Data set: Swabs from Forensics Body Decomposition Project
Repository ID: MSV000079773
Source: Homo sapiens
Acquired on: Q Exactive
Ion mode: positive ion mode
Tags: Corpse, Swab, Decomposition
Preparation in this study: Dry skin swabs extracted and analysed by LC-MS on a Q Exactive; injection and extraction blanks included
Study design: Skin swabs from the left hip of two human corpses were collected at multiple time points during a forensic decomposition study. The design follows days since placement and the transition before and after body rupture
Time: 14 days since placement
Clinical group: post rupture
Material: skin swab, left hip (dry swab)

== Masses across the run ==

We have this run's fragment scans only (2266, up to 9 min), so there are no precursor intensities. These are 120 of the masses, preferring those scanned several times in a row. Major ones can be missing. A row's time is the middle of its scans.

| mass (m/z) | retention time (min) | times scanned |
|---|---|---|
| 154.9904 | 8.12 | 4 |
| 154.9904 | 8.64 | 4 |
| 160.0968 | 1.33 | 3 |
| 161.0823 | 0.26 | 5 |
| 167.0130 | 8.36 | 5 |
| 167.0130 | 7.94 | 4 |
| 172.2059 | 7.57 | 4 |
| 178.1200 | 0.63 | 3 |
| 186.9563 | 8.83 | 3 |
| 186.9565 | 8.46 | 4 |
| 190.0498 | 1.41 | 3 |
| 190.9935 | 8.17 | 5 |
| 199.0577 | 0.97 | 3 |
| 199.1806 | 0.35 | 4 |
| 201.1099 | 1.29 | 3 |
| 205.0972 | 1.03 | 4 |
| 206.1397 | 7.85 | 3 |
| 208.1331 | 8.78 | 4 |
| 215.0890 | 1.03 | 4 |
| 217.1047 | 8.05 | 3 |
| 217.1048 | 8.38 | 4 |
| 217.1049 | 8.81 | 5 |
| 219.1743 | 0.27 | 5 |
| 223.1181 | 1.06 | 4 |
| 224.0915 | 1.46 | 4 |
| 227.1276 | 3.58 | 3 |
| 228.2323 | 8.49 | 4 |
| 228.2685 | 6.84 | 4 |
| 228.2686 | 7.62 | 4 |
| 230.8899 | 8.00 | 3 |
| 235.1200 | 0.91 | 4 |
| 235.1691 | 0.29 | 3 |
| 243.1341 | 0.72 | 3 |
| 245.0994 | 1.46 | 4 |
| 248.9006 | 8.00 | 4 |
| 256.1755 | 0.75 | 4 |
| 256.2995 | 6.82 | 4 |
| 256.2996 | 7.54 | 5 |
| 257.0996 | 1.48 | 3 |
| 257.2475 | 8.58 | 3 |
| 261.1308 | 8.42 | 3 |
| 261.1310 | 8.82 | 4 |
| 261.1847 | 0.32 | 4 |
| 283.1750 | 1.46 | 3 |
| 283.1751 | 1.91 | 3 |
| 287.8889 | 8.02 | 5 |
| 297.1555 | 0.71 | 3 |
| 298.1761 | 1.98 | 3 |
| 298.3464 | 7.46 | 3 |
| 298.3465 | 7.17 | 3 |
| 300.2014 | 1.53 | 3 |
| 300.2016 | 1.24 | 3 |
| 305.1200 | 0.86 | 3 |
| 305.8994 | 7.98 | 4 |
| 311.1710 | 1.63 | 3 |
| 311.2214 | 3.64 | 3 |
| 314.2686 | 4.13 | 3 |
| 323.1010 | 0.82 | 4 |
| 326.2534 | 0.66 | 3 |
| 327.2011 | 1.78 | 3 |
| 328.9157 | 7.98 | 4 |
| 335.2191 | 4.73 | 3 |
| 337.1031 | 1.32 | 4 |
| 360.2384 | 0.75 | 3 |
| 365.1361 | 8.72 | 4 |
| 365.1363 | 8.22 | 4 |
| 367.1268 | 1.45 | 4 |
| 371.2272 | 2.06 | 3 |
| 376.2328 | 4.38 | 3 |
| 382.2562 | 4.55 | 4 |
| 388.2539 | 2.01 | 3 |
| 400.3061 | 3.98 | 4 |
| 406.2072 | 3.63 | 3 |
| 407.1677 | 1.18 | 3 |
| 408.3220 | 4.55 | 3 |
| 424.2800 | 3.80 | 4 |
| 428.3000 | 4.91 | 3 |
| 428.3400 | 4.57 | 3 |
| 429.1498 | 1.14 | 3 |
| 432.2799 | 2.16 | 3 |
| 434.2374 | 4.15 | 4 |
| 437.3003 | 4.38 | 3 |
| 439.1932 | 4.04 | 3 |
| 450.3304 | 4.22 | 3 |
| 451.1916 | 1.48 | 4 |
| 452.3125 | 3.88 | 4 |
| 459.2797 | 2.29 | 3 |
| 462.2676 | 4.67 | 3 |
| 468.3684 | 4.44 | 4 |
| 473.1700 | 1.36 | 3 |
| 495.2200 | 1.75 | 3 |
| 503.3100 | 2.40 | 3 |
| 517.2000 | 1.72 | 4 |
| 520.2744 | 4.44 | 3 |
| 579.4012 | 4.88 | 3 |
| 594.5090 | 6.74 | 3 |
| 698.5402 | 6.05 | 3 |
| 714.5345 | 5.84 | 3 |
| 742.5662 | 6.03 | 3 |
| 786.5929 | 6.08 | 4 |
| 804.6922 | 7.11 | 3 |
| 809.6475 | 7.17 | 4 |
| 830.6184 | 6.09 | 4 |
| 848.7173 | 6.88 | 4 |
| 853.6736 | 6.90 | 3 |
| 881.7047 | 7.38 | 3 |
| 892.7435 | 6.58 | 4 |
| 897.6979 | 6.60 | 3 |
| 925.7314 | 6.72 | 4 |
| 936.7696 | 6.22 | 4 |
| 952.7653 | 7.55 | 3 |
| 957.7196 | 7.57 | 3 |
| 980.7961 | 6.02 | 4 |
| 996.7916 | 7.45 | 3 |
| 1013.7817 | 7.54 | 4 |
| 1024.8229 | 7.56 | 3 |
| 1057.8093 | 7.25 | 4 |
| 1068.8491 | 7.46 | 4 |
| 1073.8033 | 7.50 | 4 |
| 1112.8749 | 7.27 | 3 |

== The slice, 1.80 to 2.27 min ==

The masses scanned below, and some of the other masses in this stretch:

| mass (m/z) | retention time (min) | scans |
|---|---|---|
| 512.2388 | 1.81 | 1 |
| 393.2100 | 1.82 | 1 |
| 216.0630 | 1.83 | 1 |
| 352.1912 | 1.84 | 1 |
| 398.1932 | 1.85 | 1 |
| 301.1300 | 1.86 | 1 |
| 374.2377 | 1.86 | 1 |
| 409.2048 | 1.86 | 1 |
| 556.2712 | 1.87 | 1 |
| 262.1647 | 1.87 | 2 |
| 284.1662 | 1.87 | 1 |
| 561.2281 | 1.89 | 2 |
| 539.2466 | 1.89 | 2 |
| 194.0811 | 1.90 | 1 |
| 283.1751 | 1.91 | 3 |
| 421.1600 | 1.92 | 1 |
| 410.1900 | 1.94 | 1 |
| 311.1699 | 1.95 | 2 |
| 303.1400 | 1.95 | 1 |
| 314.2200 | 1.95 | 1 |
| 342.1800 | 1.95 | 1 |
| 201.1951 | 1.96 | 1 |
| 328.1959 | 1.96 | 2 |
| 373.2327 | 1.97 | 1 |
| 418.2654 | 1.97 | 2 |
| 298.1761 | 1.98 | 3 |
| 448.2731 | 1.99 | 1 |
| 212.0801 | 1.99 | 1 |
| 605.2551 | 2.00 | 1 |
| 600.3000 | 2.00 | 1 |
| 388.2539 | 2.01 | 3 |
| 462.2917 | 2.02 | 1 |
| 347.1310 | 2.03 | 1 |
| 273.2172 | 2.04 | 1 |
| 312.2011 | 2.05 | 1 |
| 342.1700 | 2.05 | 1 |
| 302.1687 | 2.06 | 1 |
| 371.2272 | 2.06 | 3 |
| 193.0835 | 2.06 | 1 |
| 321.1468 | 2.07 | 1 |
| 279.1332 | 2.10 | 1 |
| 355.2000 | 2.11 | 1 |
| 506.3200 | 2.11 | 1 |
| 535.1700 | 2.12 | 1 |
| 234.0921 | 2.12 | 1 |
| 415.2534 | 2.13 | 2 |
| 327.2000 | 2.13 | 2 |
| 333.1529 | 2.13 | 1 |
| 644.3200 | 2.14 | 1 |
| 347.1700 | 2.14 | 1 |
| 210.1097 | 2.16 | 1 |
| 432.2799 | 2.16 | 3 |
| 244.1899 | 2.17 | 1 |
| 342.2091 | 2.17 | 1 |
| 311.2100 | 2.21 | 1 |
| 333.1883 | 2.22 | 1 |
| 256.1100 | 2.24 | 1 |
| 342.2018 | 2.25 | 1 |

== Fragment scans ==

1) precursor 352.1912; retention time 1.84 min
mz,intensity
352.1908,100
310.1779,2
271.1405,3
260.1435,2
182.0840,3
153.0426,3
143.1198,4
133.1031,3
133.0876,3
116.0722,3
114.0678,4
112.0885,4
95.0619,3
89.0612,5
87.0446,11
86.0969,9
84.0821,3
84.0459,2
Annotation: Small ions: 87.0446 C4H7O2+, 86.0969 C5H12N+. Commonly read as 86.0969 (leucine or isoleucine immonium), though other structures fit.

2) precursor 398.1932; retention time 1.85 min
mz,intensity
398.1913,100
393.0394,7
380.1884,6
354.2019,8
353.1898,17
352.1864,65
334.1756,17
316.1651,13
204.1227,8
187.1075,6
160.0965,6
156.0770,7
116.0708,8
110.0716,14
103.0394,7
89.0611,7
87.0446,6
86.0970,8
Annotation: Formula candidates: C18H28N3O7+ 0.20. Small ions: 116.0708 C5H10NO2+, 103.0394 C4H7O3+, 87.0446 C4H7O2+, 86.0970 C5H12N+.

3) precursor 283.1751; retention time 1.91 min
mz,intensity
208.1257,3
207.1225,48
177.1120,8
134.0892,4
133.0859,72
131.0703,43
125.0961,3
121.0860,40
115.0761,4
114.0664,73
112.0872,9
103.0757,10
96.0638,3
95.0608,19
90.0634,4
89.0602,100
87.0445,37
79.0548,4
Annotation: Tentative composition C12H27O7+. Estimated probability 0.89. Likely class: Organooxygen compounds. Possibly formed in the source.
Peak assignments: 87.0445 = C4H7O2+; 89.0602 = C4H9O2+ (C8H18O5 lost); 103.0757 = C5H11O2+ (C7H16O5 lost); 115.0761 = C6H11O2+; 121.0860 = C5H13O3+ (C7H14O4 lost); 131.0703 = C6H11O3+; 177.1120 = C8H17O4+ (C4H10O3 lost); 207.1225 = C9H19O5+ (C3H8O2 lost)

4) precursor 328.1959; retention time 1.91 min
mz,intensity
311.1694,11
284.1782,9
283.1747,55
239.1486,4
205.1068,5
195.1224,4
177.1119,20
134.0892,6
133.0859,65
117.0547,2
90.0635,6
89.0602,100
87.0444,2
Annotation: [M+NH4]+ of C13H26O8, probably O=COCCOCCOCCOCCOCCOCCO. Estimated probability 0.74.
Peak assignments: 89.0602 = C4H9O2+ (piece *CCOCCO); 177.1119 = C8H17O4+ (piece *CCOCCOCCOCCO); 195.1224 = C8H19O5+ (C5H11NO3 lost); 283.1747 = C12H27O7+ (CH3NO lost); 311.1694 = C13H27O8+ (NH3 lost)
Ranked candidates for C13H26O8 [M+NH4]+: 0.74 O=COCCOCCOCCOCCOCCOCCO; 0.26 not listed

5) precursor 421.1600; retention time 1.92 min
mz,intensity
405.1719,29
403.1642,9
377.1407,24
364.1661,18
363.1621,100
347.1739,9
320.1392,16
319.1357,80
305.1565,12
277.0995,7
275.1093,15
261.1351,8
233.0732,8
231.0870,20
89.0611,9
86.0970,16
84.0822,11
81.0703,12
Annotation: Small ions: 86.0970 C5H12N+, 81.0703 C6H9+. Commonly read as 86.0970 (leucine or isoleucine immonium), though other structures fit.

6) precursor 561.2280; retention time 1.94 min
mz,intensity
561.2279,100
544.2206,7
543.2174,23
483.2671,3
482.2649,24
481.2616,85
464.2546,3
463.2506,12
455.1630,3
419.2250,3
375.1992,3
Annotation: Ion C20H43NaO14P+, likely [M+Na]+ of C20H43O14P; structure open. Estimated probability 0.81.
Peak assignments: 463.2506 = C20H40NaO10+ (H3PO4 lost); 481.2616 = C20H42NaO11+ (HPO3 lost); 543.2174 = C20H41NaO13P+ (H2O lost); 561.2279 = C20H43NaO14P+ precursor
Ranked candidates for C20H43O14P [M+Na]+: 0.16 O=P(O)(O)OCCOCCOCCOCCOCCOCCOCCOCCOCCOCCO (in silico); 0.84 not listed

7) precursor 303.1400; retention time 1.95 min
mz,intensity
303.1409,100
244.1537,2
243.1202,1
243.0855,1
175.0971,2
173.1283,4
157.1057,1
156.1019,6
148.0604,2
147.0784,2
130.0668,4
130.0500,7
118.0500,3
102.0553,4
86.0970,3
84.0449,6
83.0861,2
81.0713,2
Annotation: Losses from the precursor: C2H4O2 to 243.1202. Small ions: 102.0553 C4H8NO2+, 86.0970 C5H12N+, 84.0449 C4H6NO+, 83.0861 C6H11+. Commonly read as 86.0970 (leucine or isoleucine immonium), 84.0449 (glutamate or glutamine fragment), though other structures fit.

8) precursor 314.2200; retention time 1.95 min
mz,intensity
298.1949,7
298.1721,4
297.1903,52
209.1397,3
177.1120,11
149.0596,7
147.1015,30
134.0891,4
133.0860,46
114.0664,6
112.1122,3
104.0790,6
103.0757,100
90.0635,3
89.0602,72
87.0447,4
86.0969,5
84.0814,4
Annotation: Small ions: 103.0757 C5H11O2+, 89.0602 C4H9O2+, 86.0969 C5H12N+. Commonly read as 89.0602 (polyethylene glycol unit), though other structures fit.

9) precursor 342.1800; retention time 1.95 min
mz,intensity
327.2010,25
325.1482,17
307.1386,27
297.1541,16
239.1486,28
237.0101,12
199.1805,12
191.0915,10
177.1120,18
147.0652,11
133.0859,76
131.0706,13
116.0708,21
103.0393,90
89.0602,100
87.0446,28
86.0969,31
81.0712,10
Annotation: Small ions: 116.0708 C5H10NO2+, 103.0393 C4H7O3+, 89.0602 C4H9O2+, 87.0446 C4H7O2+, 86.0969 C5H12N+. Commonly read as 89.0602 (polyethylene glycol unit), 86.0969 (leucine or isoleucine immonium), though other structures fit.

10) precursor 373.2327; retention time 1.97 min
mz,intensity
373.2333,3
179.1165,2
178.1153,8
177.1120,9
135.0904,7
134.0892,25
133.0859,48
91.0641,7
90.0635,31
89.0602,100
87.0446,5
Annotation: Small ions: 89.0602 C4H9O2+, 87.0446 C4H7O2+. Commonly read as 89.0602 (polyethylene glycol unit), though other structures fit.

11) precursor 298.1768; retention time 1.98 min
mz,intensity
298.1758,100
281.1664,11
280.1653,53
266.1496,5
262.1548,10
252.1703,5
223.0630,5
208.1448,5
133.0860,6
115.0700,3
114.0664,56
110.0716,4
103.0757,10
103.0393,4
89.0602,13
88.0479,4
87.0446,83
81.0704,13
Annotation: Formula candidates: C14H24N3O4+ 0.77. If right, neutral C14H23N3O4, [M+H]+. Assuming C14H24N3O4+: peaks explained: 280.1653 C14H22N3O3+, 266.1496 C13H20N3O3+, 262.1548 C14H20N3O2+, 252.1703 C13H22N3O2+, 208.1448 C11H18N3O+, 114.0664 C4H8N3O+, 110.0716 C5H8N3+, 103.0757 C5H11O2+, 103.0393 C4H7O3+, 87.0446 C4H7O2+, 81.0704 C6H9+.

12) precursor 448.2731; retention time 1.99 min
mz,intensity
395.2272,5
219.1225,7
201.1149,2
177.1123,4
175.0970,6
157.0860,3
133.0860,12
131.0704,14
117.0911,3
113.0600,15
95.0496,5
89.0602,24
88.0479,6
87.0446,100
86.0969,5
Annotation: Tentative composition C18H42NO11+. Estimated probability 0.66.
Peak assignments: 87.0446 = C4H7O2+; 89.0602 = C4H9O2+; 95.0496 = C6H7O+; 113.0600 = C6H9O2+; 131.0704 = C6H11O3+; 175.0970 = C8H15O4+; 219.1225 = C10H19O5+; 395.2272 = C18H35O9+ (2 H2O + NH3 lost)

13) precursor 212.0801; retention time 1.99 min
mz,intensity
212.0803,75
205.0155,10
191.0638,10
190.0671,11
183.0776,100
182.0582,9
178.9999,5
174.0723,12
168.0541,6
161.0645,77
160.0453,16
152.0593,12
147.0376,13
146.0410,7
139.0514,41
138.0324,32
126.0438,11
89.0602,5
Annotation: Losses from the precursor: C2H4O2 to 152.0593. Small ions: 89.0602 C4H9O2+.

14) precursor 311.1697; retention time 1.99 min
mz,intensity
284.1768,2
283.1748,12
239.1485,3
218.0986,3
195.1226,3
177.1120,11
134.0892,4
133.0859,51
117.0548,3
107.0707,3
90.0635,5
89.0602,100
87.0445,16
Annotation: Comes out with scan 4, and the two masses fit one molecule, C13H26O8, as [M+NH4]+ there and [M+H]+ here. Tentatively O=COCCOCCOCCOCCOCCOCCO (C13H26O8, [M+H]+). Estimated probability 0.69.
Peak assignments: 87.0445 = C4H7O2+; 89.0602 = C4H9O2+; 177.1120 = C8H17O4+ (C5H10O4 lost); 283.1748 = C12H27O7+ (CO lost)
Ranked candidates for C13H26O8 [M+H]+: 0.69 O=COCCOCCOCCOCCOCCOCCO; 0.31 not listed

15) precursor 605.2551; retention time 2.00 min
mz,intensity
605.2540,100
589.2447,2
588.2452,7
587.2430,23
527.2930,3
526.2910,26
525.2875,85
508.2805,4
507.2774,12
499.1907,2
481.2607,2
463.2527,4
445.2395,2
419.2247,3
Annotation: Ion C22H47NaO15P+, likely [M+Na]+ of C22H47O15P; structure open. Estimated probability 0.78.
Peak assignments: 463.2527 = C20H40NaO10+ (C2H7O5P lost); 507.2774 = C22H44NaO11+ (H3PO4 lost); 525.2875 = C22H46NaO12+ (HPO3 lost); 587.2430 = C22H45NaO14P+ (H2O lost); 605.2540 = C22H47NaO15P+ precursor
Ranked candidates for C22H47O15P [M+Na]+: 0.15 O=P(O)(O)OCCOCCOCCOCCOCCOCCOCCOCCOCCOCCOCCO (in silico); 0.85 not listed

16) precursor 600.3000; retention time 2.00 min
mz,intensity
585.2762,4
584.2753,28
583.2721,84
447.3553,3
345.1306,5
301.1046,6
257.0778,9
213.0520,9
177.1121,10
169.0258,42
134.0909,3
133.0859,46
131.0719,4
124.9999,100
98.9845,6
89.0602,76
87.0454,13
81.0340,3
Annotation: Comes out with scan 15, and the two masses fit one molecule, C22H47O15P, as [M+Na]+ there and [M+NH4]+ here. The ion is then C22H51NO15P+.
Peak assignments: 89.0602 = C4H9O2+; 98.9845 = H4O4P+; 124.9999 = C2H6O4P+; 169.0258 = C4H10O5P+; 177.1121 = C8H17O4+; 213.0520 = C6H14O6P+; 257.0778 = C8H18O7P+; 301.1046 = C10H22O8P+; 583.2721 = C22H48O15P+ (NH3 lost)
Ranked candidates for C22H47O15P [M+NH4]+: 0.20 O=P(O)(O)OCCOCCOCCOCCOCCOCCOCCOCCOCCOCCOCCO (in silico); 0.80 not listed

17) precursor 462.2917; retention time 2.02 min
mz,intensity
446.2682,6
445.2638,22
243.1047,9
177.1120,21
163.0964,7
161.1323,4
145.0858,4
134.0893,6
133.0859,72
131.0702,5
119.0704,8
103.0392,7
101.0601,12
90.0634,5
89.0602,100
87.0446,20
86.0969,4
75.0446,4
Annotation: Ion C19H44NO11+, likely [M+NH4]+ of C19H40O11; structure open. Estimated probability 0.96.
Peak assignments: 87.0446 = C4H7O2+; 89.0602 = C4H9O2+; 101.0601 = C5H9O2+; 103.0392 = C4H7O3+; 119.0704 = C5H11O3+; 131.0702 = C6H11O3+; 161.1323 = C12H17+; 163.0964 = C7H15O4+; 177.1120 = C8H17O4+; 445.2638 = C19H41O11+ (NH3 lost)
Ranked candidates for C19H40O11 [M+NH4]+: 0.08 OCCOCCOCCOCCOCCOCCOCCOCCOCC(O)CO (in silico); 0.03 OCCOCCOCCOCCOCCOCCOCCOCCOCCOCO; 0.89 not listed

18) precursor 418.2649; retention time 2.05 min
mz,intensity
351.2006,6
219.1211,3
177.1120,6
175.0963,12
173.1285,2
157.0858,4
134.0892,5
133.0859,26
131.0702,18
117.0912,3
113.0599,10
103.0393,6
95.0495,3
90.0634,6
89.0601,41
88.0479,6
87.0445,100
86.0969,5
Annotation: [M+NH4]+ of C17H36O10; a weak lead is COC(O)COCCOCCOCCOCCOCCOCCOCCO or something close to it. Estimated probability 0.50.
Peak assignments: 87.0445 = C4H7O2+; 89.0601 = C4H9O2+; 103.0393 = C4H7O3+; 113.0599 = C6H9O2+; 131.0702 = C6H11O3+; 175.0963 = C8H15O4+; 177.1120 = C8H17O4+; 351.2006 = C16H31O8+
Ranked candidates for C17H36O10 [M+NH4]+: 0.17 COC(O)COCCOCCOCCOCCOCCOCCOCCO; 0.83 not listed

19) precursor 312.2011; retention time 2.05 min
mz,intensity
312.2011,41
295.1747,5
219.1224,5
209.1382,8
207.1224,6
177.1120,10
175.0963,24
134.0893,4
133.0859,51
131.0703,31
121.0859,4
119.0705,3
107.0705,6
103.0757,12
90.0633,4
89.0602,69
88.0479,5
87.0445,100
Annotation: Ion C13H30NO7+, likely [M+NH4]+ of C13H26O7; structure open. Estimated probability 0.80.
Peak assignments: 87.0445 = C4H7O2+; 89.0602 = C4H9O2+; 103.0757 = C5H11O2+; 107.0705 = C4H11O3+; 131.0703 = C6H11O3+; 177.1120 = C8H17O4+ (C5H13NO3 lost); 207.1224 = C9H19O5+ (C4H11NO2 lost); 209.1382 = C9H21O5+ (C4H9NO2 lost); 219.1224 = C10H19O5+; 295.1747 = C13H27O7+ (NH3 lost); 312.2011 = C13H30NO7+ precursor
Ranked candidates for C13H26O7 [M+NH4]+: 0.29 COCCOCCOCCOCCOCCC(=O)OC; 0.04 OCCOCCOCCOCCOCCOCC1CO1; 0.04 COCCOCCOCCOCCOCCOCC=O; 0.63 not listed

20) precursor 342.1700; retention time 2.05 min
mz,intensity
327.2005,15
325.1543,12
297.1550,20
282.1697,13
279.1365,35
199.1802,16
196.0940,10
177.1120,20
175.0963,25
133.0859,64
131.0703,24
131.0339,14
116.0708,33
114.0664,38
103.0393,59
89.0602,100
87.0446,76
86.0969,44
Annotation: Small ions: 116.0708 C5H10NO2+, 103.0393 C4H7O3+, 89.0602 C4H9O2+, 87.0446 C4H7O2+, 86.0969 C5H12N+. Commonly read as 89.0602 (polyethylene glycol unit), 86.0969 (leucine or isoleucine immonium), though other structures fit.

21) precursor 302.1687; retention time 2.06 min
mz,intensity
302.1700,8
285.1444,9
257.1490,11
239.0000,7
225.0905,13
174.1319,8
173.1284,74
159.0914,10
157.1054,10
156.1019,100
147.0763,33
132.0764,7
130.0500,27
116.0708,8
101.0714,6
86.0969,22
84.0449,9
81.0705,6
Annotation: Losses from the precursor: CH3NO to 257.1490. Small ions: 159.0914 C10H11N2+, 147.0763 C5H11N2O3+, 116.0708 C5H10NO2+, 101.0714 C4H9N2O+, 86.0969 C5H12N+, 84.0449 C4H6NO+, 81.0705 C6H9+. Commonly read as 86.0969 (leucine or isoleucine immonium), though other structures fit.

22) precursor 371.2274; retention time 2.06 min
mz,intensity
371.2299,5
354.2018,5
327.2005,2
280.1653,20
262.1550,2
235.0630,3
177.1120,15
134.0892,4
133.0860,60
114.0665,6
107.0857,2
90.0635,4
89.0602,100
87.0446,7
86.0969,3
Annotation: [M+H]+ of C16H34O9, probably Octaethylene glycol, OCCOCCOCCOCCOCCOCCOCCOCCO. Estimated probability 0.75. Likely class: Organooxygen compounds.
Peak assignments: 87.0446 = C4H7O2+; 89.0602 = C4H9O2+ (piece *CCOCCO); 177.1120 = C8H17O4+ (piece *CCOCCOCCOCCO); 371.2299 = C16H35O9+ precursor
Ranked candidates for C16H34O9 [M+H]+: 0.75 Octaethylene glycol, OCCOCCOCCOCCOCCOCCOCCOCCO; 0.25 not listed

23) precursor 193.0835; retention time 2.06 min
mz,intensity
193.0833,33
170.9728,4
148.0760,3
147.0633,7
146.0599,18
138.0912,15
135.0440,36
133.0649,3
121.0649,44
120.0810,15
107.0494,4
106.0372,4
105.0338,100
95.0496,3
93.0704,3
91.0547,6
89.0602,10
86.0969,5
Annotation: Small ions: 120.0810 C8H10N+, 89.0602 C4H9O2+.

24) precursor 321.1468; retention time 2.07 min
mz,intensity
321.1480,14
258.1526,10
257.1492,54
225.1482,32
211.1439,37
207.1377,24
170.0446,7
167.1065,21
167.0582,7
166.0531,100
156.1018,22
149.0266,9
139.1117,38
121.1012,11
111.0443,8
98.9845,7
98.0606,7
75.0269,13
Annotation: Formula candidates: C13H25N2O5S+ 0.17. Small ions: 121.1012 C9H13+, 111.0443 C6H7O2+, 98.0606 C5H8NO+.

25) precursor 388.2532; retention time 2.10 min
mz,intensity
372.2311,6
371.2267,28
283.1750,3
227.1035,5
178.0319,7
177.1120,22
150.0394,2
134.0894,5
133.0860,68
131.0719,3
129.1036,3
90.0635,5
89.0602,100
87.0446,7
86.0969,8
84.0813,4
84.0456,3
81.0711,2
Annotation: Comes out with scan 22, and together they fit one molecule, C16H34O9, as [M+H]+ there and [M+NH4]+ here. [M+NH4]+ of C16H34O9, probably Octaethylene glycol, OCCOCCOCCOCCOCCOCCOCCOCCO. Estimated probability 0.88. Likely class: Organooxygen compounds.
Peak assignments: 87.0446 = C4H7O2+; 89.0602 = C4H9O2+ (piece *CCOCCO); 177.1120 = C8H17O4+ (piece *CCOCCOCCOCCO); 371.2267 = C16H35O9+ (NH3 lost)
Ranked candidates for C16H34O9 [M+NH4]+: 0.88 Octaethylene glycol, OCCOCCOCCOCCOCCOCCOCCOCCO; 0.12 not listed

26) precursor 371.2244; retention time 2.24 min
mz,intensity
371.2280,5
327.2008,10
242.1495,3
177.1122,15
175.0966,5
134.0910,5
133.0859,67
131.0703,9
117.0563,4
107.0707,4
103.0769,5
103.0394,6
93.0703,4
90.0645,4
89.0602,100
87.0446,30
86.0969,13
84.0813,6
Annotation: Small ions: 103.0394 C4H7O3+, 89.0602 C4H9O2+, 87.0446 C4H7O2+, 86.0969 C5H12N+, 84.0813 C5H10N+. Commonly read as 89.0602 (polyethylene glycol unit), though other structures fit.

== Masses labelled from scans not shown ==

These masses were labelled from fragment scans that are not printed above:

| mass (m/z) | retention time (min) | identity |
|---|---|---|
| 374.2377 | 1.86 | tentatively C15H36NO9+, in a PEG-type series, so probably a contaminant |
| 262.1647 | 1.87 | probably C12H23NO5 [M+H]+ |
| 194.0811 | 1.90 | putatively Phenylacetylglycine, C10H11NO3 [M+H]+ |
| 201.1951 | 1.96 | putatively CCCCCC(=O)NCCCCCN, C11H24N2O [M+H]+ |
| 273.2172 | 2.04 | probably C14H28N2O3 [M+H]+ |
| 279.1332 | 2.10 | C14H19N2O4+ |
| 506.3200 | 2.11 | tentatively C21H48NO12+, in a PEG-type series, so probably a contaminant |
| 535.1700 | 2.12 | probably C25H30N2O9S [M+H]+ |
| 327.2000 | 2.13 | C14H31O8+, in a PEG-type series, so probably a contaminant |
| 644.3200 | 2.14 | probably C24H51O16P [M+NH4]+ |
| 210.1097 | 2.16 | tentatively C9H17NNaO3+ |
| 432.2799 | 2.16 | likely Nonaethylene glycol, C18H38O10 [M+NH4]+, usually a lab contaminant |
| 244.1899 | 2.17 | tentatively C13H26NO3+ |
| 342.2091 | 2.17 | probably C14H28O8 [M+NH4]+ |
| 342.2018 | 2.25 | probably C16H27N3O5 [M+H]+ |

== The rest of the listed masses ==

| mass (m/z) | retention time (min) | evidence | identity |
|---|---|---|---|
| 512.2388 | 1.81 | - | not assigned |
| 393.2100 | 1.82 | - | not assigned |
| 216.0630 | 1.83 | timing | probably [M+Na]+ of the molecule that gives 194.0811 (putatively Phenylacetylglycine) |
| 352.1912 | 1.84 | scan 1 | not assigned |
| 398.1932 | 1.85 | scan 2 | not assigned |
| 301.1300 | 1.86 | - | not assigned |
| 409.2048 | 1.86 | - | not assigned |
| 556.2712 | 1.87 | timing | probably [M+NH4]+ of the molecule that gives 561.2281 (C20H43O14P) |
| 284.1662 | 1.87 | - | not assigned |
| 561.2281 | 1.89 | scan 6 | probably C20H43O14P [M+Na]+ |
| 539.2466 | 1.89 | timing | probably [M+H]+ of the molecule that gives 561.2281 (C20H43O14P) |
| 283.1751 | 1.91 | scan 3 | tentatively C12H27O7+, in a PEG-type series, so probably a contaminant |
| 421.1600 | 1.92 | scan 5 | not assigned |
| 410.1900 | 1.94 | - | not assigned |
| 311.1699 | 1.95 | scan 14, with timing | probably [M+H]+ of the molecule that gives 328.1959 (likely O=COCCOCCOCCOCCOCCOCCO), usually a lab contaminant |
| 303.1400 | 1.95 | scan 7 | not assigned |
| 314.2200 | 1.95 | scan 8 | not assigned |
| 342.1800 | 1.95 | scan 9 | not assigned |
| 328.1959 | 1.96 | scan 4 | likely O=COCCOCCOCCOCCOCCOCCO, C13H26O8 [M+NH4]+, usually a lab contaminant |
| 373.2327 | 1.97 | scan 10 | not assigned |
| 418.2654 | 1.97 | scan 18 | tentatively COC(O)COCCOCCOCCOCCOCCOCCOCCO or an isomer, C17H36O10 [M+NH4]+, usually a lab contaminant |
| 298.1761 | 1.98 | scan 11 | not assigned |
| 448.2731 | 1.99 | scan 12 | tentatively C18H42NO11+ |
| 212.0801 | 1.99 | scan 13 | not assigned |
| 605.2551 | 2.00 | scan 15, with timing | probably [M+Na]+ of the molecule that gives 600.3000 (C22H47O15P) |
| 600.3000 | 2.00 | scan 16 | probably C22H47O15P [M+NH4]+ |
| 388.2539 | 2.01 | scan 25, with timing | probably [M+NH4]+ of the molecule that gives 371.2272 (likely Octaethylene glycol), usually a lab contaminant |
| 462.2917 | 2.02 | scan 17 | probably C19H40O11 [M+NH4]+, in a PEG-type series, so probably a contaminant |
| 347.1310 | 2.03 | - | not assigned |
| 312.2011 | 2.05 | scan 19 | probably C13H26O7 [M+NH4]+ |
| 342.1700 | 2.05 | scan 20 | not assigned |
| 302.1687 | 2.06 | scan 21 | not assigned |
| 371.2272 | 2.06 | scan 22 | likely Octaethylene glycol, C16H34O9 [M+H]+, usually a lab contaminant |
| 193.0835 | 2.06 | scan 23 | not assigned |
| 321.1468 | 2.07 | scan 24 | not assigned |
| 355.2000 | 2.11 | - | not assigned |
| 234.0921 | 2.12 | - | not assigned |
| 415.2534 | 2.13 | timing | probably [M+H]+ of the molecule that gives 432.2799 (likely Nonaethylene glycol), usually a lab contaminant |
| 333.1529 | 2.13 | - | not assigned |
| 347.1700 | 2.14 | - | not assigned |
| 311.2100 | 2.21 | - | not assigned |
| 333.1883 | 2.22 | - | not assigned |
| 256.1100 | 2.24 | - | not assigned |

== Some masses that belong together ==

- At 1.89 min, 3 masses probably come from one molecule, C20H43O14P: 561.2281 [M+Na]+, 539.2466 [M+H]+ and 556.2712 [M+NH4]+.
- At 1.90 min, 2 masses probably come from one molecule, putatively Phenylacetylglycine (C10H11NO3): 194.0811 [M+H]+ and 216.0630 [M+Na]+.
- At 1.96 min, 2 masses probably come from one molecule, likely O=COCCOCCOCCOCCOCCOCCO (C13H26O8), usually a lab contaminant: 328.1959 [M+NH4]+ and 311.1699 [M+H]+.
- At 2.00 min, 2 masses probably come from one molecule, C22H47O15P: 600.3000 [M+NH4]+ and 605.2551 [M+Na]+.
- At 2.06 min, 2 masses probably come from one molecule, likely Octaethylene glycol (C16H34O9), usually a lab contaminant: 371.2272 [M+H]+ and 388.2539 [M+NH4]+.
- At 2.16 min, 2 masses probably come from one molecule, likely Nonaethylene glycol (C18H38O10), usually a lab contaminant: 432.2799 [M+NH4]+ and 415.2534 [M+H]+.